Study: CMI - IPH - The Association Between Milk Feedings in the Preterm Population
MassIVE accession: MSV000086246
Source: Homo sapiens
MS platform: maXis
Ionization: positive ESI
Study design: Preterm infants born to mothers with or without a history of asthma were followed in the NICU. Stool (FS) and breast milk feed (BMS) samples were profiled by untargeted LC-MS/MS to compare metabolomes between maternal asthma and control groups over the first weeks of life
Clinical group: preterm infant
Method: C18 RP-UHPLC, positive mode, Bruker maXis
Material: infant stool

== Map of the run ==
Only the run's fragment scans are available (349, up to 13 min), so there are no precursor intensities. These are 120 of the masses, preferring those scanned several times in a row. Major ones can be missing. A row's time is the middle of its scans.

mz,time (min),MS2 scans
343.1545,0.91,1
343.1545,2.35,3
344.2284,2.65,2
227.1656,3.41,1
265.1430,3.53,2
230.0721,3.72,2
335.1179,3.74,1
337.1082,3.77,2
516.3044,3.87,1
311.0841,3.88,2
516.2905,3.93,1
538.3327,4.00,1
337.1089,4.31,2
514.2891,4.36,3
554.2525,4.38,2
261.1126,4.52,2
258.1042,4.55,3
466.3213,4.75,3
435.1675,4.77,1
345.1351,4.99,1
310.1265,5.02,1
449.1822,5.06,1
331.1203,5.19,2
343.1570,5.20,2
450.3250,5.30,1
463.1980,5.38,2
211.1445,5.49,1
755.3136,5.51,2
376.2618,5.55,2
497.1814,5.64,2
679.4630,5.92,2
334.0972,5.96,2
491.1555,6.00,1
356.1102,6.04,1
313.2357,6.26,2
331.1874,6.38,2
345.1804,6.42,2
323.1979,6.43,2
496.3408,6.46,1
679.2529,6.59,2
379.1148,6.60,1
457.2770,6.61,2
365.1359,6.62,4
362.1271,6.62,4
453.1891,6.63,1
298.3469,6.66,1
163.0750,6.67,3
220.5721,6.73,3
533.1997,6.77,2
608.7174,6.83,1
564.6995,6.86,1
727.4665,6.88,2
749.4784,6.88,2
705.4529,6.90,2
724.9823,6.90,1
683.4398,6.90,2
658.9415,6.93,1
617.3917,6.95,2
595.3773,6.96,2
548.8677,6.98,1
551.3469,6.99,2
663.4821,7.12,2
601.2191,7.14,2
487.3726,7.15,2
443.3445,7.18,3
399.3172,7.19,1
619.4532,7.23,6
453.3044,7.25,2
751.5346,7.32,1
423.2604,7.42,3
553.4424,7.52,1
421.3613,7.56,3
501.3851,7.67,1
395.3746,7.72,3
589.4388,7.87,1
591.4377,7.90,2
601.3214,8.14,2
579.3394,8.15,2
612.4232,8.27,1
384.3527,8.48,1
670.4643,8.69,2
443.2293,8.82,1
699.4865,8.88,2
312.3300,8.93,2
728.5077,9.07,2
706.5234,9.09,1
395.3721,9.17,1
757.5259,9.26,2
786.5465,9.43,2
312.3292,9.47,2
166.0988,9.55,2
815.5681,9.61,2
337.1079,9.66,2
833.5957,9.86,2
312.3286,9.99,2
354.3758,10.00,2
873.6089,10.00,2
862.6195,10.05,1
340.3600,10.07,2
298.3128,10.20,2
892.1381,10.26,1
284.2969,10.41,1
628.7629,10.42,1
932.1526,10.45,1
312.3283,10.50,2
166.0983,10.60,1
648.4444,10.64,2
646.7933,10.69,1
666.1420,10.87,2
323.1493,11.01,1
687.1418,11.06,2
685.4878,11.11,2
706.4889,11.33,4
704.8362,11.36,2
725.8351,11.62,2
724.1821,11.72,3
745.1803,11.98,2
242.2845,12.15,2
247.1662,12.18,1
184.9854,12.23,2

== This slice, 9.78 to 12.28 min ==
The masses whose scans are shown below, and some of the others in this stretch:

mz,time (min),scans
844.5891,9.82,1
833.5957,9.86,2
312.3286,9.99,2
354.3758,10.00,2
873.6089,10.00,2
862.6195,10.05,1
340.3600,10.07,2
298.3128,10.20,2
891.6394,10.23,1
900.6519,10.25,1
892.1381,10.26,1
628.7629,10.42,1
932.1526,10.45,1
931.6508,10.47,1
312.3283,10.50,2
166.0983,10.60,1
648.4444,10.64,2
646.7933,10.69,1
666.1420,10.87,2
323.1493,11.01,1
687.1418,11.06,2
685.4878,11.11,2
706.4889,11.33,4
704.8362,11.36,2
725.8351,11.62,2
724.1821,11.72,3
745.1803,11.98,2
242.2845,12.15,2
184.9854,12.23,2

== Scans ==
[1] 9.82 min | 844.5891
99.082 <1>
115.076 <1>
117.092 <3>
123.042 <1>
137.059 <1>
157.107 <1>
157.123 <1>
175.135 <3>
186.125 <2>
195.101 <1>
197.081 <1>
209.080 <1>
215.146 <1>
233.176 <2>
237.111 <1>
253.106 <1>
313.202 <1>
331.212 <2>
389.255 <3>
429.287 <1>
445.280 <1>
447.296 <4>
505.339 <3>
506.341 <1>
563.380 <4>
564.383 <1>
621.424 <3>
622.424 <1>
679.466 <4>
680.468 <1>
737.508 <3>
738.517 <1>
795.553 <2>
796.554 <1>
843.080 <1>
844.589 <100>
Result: Fragments with one fitting formula: 157.123 C9H17O2+, 117.092 C6H13O2+, 115.076 C6H11O2+.

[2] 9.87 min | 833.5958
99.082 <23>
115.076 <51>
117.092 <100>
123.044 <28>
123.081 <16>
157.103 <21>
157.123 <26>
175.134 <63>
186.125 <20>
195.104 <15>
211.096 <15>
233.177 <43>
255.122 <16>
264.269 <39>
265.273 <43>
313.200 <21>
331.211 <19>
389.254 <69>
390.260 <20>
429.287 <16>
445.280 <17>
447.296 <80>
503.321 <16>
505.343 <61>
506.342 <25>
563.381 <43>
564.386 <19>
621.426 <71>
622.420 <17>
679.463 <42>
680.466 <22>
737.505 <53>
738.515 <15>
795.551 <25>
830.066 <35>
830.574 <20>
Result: Fragments with one fitting formula: 157.123 C9H17O2+, 123.081 C8H11O+, 117.092 C6H13O2+, 115.076 C6H11O2+, 99.082 C6H11O+.

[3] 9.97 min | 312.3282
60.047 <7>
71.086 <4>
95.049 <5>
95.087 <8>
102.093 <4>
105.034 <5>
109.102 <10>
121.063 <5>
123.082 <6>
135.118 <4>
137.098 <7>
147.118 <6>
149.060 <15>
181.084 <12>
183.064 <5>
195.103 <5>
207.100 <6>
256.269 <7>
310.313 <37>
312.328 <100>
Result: Best ion formula, uncertain: C20H42NO+. This scan alone may not settle the call.

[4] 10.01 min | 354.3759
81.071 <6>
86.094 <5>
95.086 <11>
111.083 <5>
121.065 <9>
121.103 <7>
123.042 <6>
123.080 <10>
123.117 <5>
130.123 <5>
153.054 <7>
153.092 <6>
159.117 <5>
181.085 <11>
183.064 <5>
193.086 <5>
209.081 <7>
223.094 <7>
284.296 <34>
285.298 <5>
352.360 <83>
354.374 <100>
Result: Best ion formula, uncertain: C23H48NO+.

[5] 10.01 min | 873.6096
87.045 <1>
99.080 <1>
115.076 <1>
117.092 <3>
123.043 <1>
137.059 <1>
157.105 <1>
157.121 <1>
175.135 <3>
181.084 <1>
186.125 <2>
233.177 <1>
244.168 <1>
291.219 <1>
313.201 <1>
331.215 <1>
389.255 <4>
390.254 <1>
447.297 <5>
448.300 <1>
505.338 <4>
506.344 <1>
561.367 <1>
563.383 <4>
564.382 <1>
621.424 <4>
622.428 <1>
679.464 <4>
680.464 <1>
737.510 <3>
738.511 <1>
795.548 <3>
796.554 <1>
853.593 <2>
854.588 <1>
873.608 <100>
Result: Fragments with one fitting formula: 117.092 C6H13O2+, 115.076 C6H11O2+, 87.045 C4H7O2+.

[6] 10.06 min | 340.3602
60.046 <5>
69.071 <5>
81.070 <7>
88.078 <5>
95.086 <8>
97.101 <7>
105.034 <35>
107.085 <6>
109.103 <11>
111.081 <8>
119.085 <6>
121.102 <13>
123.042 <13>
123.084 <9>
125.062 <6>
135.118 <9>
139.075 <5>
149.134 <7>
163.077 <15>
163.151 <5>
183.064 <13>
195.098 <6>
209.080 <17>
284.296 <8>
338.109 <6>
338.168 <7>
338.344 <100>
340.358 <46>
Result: Fragments with one fitting formula: 121.102 C9H13+, 119.085 C9H11+, 111.081 C7H11O+, 107.085 C8H11+, 97.101 C7H13+, 95.086 C7H11+, 81.070 C6H9+.

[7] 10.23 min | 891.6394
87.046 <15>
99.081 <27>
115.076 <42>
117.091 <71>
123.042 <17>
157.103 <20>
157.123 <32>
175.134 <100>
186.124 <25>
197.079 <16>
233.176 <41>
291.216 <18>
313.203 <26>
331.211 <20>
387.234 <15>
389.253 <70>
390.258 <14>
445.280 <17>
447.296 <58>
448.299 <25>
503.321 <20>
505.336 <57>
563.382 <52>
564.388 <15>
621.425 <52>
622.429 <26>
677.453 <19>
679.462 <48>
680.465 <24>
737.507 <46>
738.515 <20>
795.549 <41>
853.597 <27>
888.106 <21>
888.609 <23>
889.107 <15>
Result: Fragments with one fitting formula: 157.123 C9H17O2+, 117.091 C6H13O2+, 115.076 C6H11O2+, 99.081 C6H11O+.

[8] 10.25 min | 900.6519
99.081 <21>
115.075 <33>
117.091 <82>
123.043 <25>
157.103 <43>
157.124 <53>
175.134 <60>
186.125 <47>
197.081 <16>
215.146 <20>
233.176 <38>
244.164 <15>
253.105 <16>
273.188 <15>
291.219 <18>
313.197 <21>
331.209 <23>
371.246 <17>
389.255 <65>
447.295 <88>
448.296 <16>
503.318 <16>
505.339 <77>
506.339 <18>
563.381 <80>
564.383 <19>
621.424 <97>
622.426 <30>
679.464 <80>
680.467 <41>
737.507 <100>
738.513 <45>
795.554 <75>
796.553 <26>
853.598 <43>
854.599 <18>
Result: Fragments with one fitting formula: 117.091 C6H13O2+, 99.081 C6H11O+.

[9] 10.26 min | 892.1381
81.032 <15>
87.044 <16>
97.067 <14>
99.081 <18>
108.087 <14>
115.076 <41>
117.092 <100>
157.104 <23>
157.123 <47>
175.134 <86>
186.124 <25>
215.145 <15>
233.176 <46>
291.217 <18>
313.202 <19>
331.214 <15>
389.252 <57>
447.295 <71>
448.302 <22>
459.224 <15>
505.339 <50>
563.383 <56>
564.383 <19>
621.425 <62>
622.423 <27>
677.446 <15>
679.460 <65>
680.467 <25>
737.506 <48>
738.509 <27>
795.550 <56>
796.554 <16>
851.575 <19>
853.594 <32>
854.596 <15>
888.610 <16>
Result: Fragments with one fitting formula: 157.123 C9H17O2+, 117.092 C6H13O2+, 115.076 C6H11O2+, 99.081 C6H11O+, 87.044 C4H7O2+.

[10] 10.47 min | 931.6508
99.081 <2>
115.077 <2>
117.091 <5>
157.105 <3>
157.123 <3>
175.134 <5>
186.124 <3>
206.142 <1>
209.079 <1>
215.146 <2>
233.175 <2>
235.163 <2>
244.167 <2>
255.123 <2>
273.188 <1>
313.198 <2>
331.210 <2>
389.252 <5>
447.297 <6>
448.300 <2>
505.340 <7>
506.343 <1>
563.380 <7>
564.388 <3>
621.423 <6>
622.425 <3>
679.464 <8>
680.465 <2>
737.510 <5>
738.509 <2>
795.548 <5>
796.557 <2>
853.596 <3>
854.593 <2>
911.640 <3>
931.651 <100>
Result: Fragments with one fitting formula: 157.123 C9H17O2+, 117.091 C6H13O2+, 99.081 C6H11O+.

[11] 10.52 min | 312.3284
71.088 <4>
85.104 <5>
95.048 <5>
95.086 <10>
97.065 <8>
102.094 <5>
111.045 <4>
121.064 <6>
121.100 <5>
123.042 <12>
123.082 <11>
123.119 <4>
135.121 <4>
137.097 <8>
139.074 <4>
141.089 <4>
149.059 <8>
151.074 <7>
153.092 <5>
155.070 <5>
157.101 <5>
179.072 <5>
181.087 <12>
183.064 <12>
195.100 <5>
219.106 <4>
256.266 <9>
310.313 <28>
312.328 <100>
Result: Best ion formula, uncertain: C20H42NO+. This scan alone may not settle the call.

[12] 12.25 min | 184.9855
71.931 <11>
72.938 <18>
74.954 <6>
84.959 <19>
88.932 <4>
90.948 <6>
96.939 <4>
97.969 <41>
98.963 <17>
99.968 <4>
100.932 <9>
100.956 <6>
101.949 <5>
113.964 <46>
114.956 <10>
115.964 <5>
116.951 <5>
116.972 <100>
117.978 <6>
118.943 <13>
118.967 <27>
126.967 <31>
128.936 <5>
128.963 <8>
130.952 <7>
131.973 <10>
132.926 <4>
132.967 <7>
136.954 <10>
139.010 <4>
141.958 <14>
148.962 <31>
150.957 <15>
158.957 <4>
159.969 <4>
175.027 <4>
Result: Likely inorganic or metal-containing ion. (p = 0.80)

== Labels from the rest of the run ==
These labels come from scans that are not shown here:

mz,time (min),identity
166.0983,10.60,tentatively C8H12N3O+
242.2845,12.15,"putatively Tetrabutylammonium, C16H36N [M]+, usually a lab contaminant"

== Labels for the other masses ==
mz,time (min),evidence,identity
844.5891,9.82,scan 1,unknown
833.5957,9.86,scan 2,unknown
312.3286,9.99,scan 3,tentatively C20H42NO+
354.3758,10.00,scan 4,tentatively C23H48NO+
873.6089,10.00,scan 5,unknown
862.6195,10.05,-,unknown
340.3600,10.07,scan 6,unknown
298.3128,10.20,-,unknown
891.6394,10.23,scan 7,unknown
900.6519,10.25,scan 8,unknown
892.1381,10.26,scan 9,unknown
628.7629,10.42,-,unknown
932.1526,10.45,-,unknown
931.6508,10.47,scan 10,unknown
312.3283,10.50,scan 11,tentatively C20H42NO+
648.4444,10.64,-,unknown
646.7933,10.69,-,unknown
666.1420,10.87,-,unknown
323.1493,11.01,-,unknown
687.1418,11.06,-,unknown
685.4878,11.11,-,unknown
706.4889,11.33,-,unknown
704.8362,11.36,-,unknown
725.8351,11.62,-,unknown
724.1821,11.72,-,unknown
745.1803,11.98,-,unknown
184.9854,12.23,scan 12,probably an inorganic or metal-containing ion